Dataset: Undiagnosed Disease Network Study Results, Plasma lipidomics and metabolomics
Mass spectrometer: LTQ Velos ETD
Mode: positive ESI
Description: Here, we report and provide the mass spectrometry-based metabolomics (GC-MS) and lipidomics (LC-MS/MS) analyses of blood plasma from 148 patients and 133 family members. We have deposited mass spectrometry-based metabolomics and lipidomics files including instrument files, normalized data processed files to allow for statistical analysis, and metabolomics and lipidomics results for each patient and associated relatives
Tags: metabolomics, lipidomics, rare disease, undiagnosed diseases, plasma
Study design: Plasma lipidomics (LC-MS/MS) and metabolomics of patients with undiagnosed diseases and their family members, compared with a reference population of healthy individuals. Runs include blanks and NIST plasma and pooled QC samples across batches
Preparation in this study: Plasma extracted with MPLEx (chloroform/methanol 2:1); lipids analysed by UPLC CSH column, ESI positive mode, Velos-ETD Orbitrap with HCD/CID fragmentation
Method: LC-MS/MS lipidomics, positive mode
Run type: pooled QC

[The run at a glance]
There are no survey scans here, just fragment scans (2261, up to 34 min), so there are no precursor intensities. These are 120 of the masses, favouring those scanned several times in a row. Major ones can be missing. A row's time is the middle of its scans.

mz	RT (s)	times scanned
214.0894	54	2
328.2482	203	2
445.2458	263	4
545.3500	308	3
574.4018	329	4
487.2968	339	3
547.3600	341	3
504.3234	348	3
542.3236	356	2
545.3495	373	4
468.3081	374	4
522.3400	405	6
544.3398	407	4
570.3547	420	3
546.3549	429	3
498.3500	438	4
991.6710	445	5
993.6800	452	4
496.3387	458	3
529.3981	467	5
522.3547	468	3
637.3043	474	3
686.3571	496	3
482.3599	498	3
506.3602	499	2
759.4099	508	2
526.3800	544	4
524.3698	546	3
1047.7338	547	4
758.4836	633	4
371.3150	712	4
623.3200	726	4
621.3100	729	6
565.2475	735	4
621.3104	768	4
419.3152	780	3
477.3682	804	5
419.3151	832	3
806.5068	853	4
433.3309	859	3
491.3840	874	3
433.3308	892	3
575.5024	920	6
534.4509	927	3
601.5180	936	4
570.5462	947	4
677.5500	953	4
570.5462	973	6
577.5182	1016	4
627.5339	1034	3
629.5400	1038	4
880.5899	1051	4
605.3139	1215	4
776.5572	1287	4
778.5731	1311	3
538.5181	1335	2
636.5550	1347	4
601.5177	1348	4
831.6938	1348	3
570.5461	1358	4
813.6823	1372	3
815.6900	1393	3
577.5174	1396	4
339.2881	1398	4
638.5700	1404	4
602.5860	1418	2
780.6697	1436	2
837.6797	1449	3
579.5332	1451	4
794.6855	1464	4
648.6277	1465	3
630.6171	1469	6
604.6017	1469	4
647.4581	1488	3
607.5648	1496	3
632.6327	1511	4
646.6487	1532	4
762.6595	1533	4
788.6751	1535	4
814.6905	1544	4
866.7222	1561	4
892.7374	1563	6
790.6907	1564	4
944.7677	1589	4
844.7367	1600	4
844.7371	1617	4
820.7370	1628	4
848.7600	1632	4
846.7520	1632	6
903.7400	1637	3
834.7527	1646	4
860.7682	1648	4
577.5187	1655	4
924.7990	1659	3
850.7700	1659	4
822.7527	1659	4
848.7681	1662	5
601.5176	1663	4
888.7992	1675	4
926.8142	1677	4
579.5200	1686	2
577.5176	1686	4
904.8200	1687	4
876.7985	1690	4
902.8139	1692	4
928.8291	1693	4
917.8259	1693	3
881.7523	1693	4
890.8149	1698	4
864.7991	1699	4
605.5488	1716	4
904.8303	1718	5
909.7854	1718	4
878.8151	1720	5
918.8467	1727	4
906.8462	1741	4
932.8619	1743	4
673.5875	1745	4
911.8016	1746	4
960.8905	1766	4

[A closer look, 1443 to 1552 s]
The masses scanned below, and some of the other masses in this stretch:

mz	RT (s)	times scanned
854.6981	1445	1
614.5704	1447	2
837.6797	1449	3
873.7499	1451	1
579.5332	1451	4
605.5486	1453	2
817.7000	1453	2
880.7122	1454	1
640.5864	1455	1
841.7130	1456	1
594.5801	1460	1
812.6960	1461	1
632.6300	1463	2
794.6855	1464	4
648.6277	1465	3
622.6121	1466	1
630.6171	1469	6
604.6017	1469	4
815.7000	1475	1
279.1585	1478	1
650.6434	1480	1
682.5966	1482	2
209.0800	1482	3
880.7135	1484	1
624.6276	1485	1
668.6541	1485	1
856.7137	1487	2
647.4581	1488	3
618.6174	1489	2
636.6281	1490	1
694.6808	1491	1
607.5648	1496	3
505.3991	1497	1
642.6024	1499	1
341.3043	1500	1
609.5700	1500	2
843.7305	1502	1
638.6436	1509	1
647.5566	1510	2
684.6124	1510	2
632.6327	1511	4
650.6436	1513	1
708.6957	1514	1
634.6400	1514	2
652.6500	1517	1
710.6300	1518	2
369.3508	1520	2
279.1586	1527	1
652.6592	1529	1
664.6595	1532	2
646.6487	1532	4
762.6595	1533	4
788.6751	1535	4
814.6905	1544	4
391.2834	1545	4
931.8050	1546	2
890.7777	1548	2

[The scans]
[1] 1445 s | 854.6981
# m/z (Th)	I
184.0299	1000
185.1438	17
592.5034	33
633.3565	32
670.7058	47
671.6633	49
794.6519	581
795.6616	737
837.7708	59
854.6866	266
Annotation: Best ion formula, uncertain: C50H97NO7P+. A better scan would help confirm this. Estimated probability 0.79.
Peaks: m/z 794.6519 C48H91O6P+• | m/z 795.6616 C48H92O6P+ (loss of C2H5NO)

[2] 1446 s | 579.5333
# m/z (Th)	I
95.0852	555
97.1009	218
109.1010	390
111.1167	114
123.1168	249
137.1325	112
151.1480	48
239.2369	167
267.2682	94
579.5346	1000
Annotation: Best ion formula, uncertain: C37H71O4+.
Peaks: m/z 95.0852 C7H11+ | m/z 97.1009 C7H13+ | m/z 109.1010 C8H13+ | m/z 111.1167 C8H15+ | m/z 123.1168 C9H15+ | m/z 137.1325 C10H17+ | m/z 151.1480 C11H19+ | m/z 239.2369 C16H31O+ | m/z 267.2682 C18H35O+ | m/z 579.5346 precursor

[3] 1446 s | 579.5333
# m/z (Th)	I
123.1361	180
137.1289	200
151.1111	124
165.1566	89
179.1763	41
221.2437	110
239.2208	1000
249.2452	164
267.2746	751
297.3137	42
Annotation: Composition C37H71O4+; not identified further. A better scan would help confirm this.

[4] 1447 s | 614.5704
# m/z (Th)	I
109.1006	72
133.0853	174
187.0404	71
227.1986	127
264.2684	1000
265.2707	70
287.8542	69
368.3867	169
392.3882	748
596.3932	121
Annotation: Composition C37H76NO5+; not identified further. Estimated probability 0.95. Likely class: Glycerolipids. A better scan would help confirm this.
Peaks: m/z 109.1006 C8H13+ | m/z 264.2684 C18H34N+

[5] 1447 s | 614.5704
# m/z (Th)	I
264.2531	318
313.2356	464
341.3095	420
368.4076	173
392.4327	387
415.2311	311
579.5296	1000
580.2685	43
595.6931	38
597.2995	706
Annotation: Best ion formula, uncertain: C37H76NO5+.

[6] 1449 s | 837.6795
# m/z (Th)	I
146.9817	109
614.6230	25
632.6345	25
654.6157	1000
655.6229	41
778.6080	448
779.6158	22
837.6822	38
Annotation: Likely the lipid SM 42:1;O2 (C47H95N2O6P, [M+Na]+). Estimated probability 0.83.
Peaks: m/z 146.9817 C2H5NaO4P+ | m/z 778.6080 C44H86NNaO6P+ (loss of C3H9N) | m/z 837.6822 precursor

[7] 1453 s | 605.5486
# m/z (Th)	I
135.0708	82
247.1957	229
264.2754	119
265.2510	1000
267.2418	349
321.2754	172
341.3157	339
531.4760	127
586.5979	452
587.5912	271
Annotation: Composition C39H73O4+; not identified further. A better scan would help confirm this.

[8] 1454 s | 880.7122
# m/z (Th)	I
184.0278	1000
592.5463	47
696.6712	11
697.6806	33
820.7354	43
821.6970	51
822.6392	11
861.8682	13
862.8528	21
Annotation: Best ion formula, uncertain: C52H99NO7P+. A better scan would help confirm this. Estimated probability 0.86.
Peaks: m/z 184.0278 C8H9O3P+•

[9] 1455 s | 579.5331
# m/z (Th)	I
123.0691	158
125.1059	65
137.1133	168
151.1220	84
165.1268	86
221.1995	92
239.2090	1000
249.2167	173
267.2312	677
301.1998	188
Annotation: Best ion formula, uncertain: C37H71O4+.

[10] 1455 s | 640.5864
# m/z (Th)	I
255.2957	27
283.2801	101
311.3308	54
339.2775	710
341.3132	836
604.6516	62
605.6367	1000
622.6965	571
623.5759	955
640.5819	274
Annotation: Best ion formula, uncertain: C39H78NO5+. A better scan would help confirm this. Some main peaks are unassigned, so the spectrum may be mixed.

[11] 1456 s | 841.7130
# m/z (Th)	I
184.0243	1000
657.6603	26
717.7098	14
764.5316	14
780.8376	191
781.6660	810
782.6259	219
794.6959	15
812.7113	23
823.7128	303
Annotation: Composition C49H98N2O6P+; not identified further. A better scan would help confirm this.

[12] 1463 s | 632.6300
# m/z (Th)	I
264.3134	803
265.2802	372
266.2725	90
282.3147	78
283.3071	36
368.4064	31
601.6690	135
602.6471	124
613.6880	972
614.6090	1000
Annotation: Likely inorganic or metal-containing ion. Estimated probability 0.80.

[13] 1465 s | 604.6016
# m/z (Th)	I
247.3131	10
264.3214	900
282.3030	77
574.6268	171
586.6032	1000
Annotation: Best ion formula, uncertain: C40H78NO2+. A better scan would help confirm this. Some main peaks are unassigned, so the spectrum may be mixed.

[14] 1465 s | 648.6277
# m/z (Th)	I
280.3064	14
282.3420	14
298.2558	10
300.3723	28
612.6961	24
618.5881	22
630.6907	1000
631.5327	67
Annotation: Best ion formula, uncertain: C42H82NO3+. Some main peaks are unassigned, so the spectrum may be mixed.

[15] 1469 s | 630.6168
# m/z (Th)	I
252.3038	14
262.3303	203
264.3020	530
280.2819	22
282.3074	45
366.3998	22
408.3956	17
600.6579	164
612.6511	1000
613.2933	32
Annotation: Composition C42H80NO2+; not identified further. A better scan would help confirm this. Some main peaks are unassigned, so the spectrum may be mixed.

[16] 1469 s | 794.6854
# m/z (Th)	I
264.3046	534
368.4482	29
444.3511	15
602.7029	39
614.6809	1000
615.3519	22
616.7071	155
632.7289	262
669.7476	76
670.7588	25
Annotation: Best ion formula, uncertain: C48H92NO7+. A better scan would help confirm this.

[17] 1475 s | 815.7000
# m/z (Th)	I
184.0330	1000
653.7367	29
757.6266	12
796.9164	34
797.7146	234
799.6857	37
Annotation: Best ion formula, uncertain: C47H96N2O6P+. A better scan would help confirm this. Some main peaks are unassigned, so the spectrum may be mixed.

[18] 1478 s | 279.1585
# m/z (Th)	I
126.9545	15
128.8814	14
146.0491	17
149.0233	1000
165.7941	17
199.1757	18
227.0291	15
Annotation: C16H23O4+; most likely C16H22O4 as [M+H]+. No structure assigned. Estimated probability 0.82. Likely class: Benzene and substituted derivatives.
Peaks: m/z 149.0233 C8H5O3+ (loss of C8H18O)
Ranked candidates for C16H22O4 [M+H]+: 0.29 Dibutyl phthalate, CCCCOC(=O)c1ccccc1C(=O)OCCCC | 0.08 Diisobutyl phthalate, CC(C)COC(=O)c1ccccc1C(=O)OCC(C)C | 0.06 Octyl hydrogen phthalate, CCCCCCCCOC(=O)c1ccccc1C(=O)O | 0.57 something else

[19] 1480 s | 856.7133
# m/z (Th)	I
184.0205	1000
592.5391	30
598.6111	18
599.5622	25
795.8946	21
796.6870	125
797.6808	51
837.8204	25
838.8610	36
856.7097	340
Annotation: Best ion formula, uncertain: C50H99NO7P+. A better scan would help confirm this. Some main peaks are unassigned, so the spectrum may be mixed.

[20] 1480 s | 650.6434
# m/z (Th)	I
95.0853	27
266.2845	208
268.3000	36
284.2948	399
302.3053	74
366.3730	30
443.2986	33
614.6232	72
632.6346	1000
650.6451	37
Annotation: Tentatively the lipid Cer 42:1;O2 (C42H83NO3, [M+H]+). Estimated probability 0.67.
Peaks: m/z 266.2845 C18H36N+ | m/z 284.2948 C18H38NO+ | m/z 302.3053 C18H40NO2+ | m/z 614.6232 C42H80NO+ (loss of 2 H2O) | m/z 632.6346 C42H82NO2+ (loss of H2O) | m/z 650.6451 precursor

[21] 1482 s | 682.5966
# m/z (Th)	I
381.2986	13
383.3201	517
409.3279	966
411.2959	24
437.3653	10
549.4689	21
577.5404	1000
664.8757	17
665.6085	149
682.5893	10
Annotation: Composition C41H80NO6+; not identified further. A better scan would help confirm this.

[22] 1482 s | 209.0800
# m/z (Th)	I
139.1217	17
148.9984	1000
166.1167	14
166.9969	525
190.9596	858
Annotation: Best ion formula, uncertain: C11H13O4+. A better scan would help confirm this. Some main peaks are unassigned, so the spectrum may be mixed.

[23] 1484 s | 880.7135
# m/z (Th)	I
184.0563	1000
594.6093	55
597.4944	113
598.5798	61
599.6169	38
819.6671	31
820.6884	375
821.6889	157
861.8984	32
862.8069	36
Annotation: Best ion formula, uncertain: C52H99NO7P+. A better scan would help confirm this.

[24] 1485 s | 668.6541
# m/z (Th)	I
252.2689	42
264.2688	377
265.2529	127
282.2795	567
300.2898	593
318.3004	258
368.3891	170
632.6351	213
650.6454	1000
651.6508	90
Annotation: Likely the lipid Cer 42:0;O3 (C42H85NO4, [M+H]+). Estimated probability 0.72.
Peaks: m/z 252.2689 C17H34N+ | m/z 264.2688 C18H34N+ | m/z 265.2529 C18H33O+ | m/z 282.2795 C18H36NO+ | m/z 300.2898 C18H38NO2+ | m/z 318.3004 C18H40NO3+ | m/z 368.3891 C24H50NO+ | m/z 632.6351 C42H82NO2+ (loss of 2 H2O) | m/z 650.6454 C42H84NO3+ (loss of H2O)

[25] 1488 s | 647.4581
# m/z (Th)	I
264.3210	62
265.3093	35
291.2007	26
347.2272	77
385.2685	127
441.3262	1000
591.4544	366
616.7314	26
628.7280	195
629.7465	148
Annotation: C42H64O3P+; most likely C42H63O3P as [M+H]+. No structure assigned. Estimated probability 0.89. Likely class: Benzene and substituted derivatives. A better scan would help confirm this.
Ranked candidates for C42H63O3P [M+H]+: 0.38 Irgafos 168, CC(C)(C)c1ccc(OP(Oc2ccc(C(C)(C)C)cc2C(C)(C)C)Oc2ccc(C(C)(C)C)cc2C(C)(C)C)c(C(C)(C)C)c1 | 0.03 tris(3,5-ditert-butylphenyl) phosphite, CC(C)(C)c1cc(OP(Oc2cc(C(C)(C)C)cc(C(C)(C)C)c2)Oc2cc(C(C)(C)C)cc(C(C)(C)C)c2)cc(C(C)(C)C)c1 | 0.59 something else

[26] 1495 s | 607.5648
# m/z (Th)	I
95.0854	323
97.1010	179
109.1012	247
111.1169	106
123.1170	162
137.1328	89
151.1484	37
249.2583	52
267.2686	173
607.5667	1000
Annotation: Composition C39H75O4+; not identified further. Estimated probability 1.00. Likely class: Glycerolipids.
Peaks: m/z 95.0854 C7H11+ | m/z 97.1010 C7H13+ | m/z 109.1012 C8H13+ | m/z 111.1169 C8H15+ | m/z 123.1170 C9H15+ | m/z 137.1328 C10H17+ | m/z 151.1484 C11H19+ | m/z 249.2583 C18H33+ | m/z 267.2686 C18H35O+ | m/z 607.5667 precursor

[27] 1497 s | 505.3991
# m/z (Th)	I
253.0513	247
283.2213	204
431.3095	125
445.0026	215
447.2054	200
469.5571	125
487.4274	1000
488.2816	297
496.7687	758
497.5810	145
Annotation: Best ion formula, uncertain: C30H53N2O4+. A better scan would help confirm this.

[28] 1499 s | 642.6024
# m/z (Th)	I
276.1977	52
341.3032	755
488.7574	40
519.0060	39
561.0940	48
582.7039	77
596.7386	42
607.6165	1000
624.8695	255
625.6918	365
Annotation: Best ion formula, uncertain: C39H80NO5+.

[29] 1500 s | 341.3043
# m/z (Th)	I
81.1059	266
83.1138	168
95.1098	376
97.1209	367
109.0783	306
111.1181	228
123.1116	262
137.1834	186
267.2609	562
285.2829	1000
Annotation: Best ion formula, uncertain: C21H41O3+. A better scan would help confirm this. Some main peaks are unassigned, so the spectrum may be mixed.

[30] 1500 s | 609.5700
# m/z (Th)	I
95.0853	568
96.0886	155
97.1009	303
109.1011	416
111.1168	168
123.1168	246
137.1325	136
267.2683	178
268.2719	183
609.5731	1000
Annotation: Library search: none. Formula candidates: C41H73N2O+ 0.28. By mass alone: 137.1325 C10H17+, 123.1168 C9H15+, 111.1168 C8H15+, 109.1011 C8H13+, 97.1009 C7H13+, 95.0853 C7H11+.

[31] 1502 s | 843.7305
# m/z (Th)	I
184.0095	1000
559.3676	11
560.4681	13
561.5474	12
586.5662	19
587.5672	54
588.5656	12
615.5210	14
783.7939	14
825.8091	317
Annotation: Best ion formula, uncertain: C49H100N2O6P+. A better scan would help confirm this. Some main peaks are unassigned, so the spectrum may be mixed.

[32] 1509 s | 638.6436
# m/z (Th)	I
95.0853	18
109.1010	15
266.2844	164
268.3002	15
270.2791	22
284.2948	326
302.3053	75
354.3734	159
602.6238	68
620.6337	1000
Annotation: Likely the lipid Cer 41:0;O2 (C41H83NO3, [M+H]+). Estimated probability 0.82.
Peaks: m/z 266.2844 C18H36N+ | m/z 284.2948 C18H38NO+ | m/z 302.3053 C18H40NO2+ | m/z 354.3734 C23H48NO+ | m/z 602.6238 C41H80NO+ (loss of 2 H2O) | m/z 620.6337 C41H82NO2+ (loss of H2O)

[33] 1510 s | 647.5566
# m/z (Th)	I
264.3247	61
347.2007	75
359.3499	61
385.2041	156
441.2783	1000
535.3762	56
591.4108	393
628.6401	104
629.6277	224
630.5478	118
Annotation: Composition C39H76NaO5+; not identified further. A better scan would help confirm this.

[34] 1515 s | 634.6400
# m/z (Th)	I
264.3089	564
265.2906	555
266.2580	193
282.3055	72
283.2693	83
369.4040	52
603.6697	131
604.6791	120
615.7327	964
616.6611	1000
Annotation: Best ion formula, uncertain: C42H82NO2+. The selected precursor is its M+2 isotope peak.

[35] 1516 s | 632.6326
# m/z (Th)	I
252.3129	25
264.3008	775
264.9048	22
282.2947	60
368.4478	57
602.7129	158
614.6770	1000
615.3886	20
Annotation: Composition C42H82NO2+; not identified further. A better scan would help confirm this. Some main peaks are unassigned, so the spectrum may be mixed.

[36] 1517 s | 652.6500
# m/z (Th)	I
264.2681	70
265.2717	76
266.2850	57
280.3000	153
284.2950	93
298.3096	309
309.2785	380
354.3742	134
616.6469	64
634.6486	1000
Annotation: Best ion formula, uncertain: C42H84NO3+. The selected precursor is its M+2 isotope peak.

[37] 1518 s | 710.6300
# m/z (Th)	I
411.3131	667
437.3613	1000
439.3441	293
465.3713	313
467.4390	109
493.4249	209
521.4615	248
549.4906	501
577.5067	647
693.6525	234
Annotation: Composition C43H84NO6+; not identified further. A better scan would help confirm this.

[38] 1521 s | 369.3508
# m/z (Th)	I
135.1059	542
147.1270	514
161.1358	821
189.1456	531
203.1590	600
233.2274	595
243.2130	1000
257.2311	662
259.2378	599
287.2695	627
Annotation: Composition C27H45+; not identified further. A better scan would help confirm this. Some main peaks are unassigned, so the spectrum may be mixed.

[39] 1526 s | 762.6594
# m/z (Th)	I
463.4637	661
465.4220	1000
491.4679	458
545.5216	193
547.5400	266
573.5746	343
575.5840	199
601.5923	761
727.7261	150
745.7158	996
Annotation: Composition C47H88NO6+; not identified further. A better scan would help confirm this.

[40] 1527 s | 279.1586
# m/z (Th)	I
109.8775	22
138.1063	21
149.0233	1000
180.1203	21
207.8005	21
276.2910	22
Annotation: C16H23O4+; most likely C16H22O4 as [M+H]+. No structure assigned. Estimated probability 0.85. Likely class: Benzene and substituted derivatives.
Peaks: m/z 149.0233 C8H5O3+ (loss of C8H18O)
Ranked candidates for C16H22O4 [M+H]+: 0.29 Diisobutyl phthalate, CC(C)COC(=O)c1ccccc1C(=O)OCC(C)C | 0.08 Dibutyl phthalate, CCCCOC(=O)c1ccccc1C(=O)OCCCC | 0.07 Octyl hydrogen phthalate, CCCCCCCCOC(=O)c1ccccc1C(=O)O | 0.56 something else

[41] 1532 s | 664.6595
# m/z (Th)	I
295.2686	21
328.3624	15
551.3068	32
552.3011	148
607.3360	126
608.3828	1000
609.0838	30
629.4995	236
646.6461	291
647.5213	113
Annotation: Best ion formula, uncertain: C43H86NO3+. A better scan would help confirm this. Some main peaks are unassigned, so the spectrum may be mixed.

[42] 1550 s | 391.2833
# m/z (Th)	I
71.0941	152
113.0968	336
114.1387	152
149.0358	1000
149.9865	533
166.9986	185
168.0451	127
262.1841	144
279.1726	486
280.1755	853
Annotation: Composition C24H39O4+; not identified further. A better scan would help confirm this. Some main peaks are unassigned, so the spectrum may be mixed.

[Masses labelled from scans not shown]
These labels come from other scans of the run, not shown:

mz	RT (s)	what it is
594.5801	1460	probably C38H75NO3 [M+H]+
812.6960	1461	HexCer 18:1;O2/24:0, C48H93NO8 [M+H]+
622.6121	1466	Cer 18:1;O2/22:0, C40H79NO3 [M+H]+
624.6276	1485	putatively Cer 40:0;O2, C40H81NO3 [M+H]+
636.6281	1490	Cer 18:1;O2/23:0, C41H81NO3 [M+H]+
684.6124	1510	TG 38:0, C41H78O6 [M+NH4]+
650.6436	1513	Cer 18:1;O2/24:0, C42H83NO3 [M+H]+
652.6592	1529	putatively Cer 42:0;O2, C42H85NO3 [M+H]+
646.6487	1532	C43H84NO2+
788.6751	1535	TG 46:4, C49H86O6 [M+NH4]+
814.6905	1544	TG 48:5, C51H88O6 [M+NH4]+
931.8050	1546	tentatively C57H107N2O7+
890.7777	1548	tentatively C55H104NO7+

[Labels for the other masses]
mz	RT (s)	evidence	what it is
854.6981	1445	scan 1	tentatively C50H97NO7P+
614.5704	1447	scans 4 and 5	probably C37H76NO5+
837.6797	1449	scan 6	likely SM 42:1;O2, C47H95N2O6P [M+Na]+
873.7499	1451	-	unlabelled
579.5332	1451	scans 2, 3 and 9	tentatively C37H71O4+
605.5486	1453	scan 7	probably C39H73O4+
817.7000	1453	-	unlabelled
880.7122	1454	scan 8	tentatively C52H99NO7P+
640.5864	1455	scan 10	tentatively C39H78NO5+ (the spectrum may be mixed)
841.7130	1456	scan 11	probably C49H98N2O6P+
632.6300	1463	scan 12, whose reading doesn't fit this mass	unlabelled
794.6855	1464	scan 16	tentatively C48H92NO7+
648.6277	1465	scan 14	tentatively C42H82NO3+ (the spectrum may be mixed)
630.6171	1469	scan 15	probably C42H80NO2+ (the spectrum may be mixed)
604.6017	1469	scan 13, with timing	probably [M+H-H2O]+ of the molecule that gives 622.6121 (Cer 18:1;O2/22:0)
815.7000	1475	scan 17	tentatively C47H96N2O6P+ (the spectrum may be mixed)
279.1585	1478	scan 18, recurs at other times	probably C16H22O4 [M+H]+ (perhaps background, or a peak's tail)
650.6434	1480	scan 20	tentatively Cer 42:1;O2, C42H83NO3 [M+H]+
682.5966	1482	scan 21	probably C41H80NO6+
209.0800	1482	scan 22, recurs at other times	tentatively C11H13O4+ (the spectrum may be mixed) (perhaps background, or a peak's tail)
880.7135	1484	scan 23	tentatively C52H99NO7P+
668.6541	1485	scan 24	likely Cer 42:0;O3, C42H85NO4 [M+H]+
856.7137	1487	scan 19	tentatively C50H99NO7P+ (the spectrum may be mixed)
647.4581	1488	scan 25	probably C42H63O3P [M+H]+
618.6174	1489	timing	probably [M+H-H2O]+ of the molecule that gives 636.6281 (Cer 18:1;O2/23:0)
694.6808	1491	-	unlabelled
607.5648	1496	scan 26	C39H75O4+
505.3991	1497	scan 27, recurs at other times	tentatively C30H53N2O4+ (perhaps background, or a peak's tail)
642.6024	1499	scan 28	tentatively C39H80NO5+
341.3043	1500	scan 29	tentatively C21H41O3+ (the spectrum may be mixed)
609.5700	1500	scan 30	unlabelled
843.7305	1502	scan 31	tentatively C49H100N2O6P+ (the spectrum may be mixed)
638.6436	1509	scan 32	likely Cer 41:0;O2, C41H83NO3 [M+H]+
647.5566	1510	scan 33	probably C39H76NaO5+
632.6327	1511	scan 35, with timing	probably [M+H-H2O]+ of the molecule that gives 650.6436 (Cer 18:1;O2/24:0)
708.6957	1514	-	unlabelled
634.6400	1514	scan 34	perhaps an isotope peak of C42H82NO2+
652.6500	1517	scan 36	perhaps an isotope peak of C42H84NO3+
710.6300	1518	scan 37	probably C43H84NO6+
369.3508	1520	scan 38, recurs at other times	probably C27H45+ (the spectrum may be mixed) (perhaps background, or a peak's tail)
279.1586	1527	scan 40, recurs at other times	probably C16H22O4 [M+H]+ (perhaps background, or a peak's tail)
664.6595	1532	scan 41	tentatively C43H86NO3+ (the spectrum may be mixed)
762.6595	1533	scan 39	probably C47H88NO6+
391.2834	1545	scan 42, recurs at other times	probably C24H39O4+ (the spectrum may be mixed) (perhaps background, or a peak's tail)

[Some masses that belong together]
- At 1466 s, 2 masses probably come from one molecule, Cer 18:1;O2/22:0 (C40H79NO3): 622.6121 [M+H]+ and 604.6017 [M+H-H2O]+.
- At 1490 s, 2 masses probably come from one molecule, Cer 18:1;O2/23:0 (C41H81NO3): 636.6281 [M+H]+ and 618.6174 [M+H-H2O]+.
- At 1513 s, 2 masses probably come from one molecule, Cer 18:1;O2/24:0 (C42H83NO3): 650.6436 [M+H]+ and 632.6327 [M+H-H2O]+.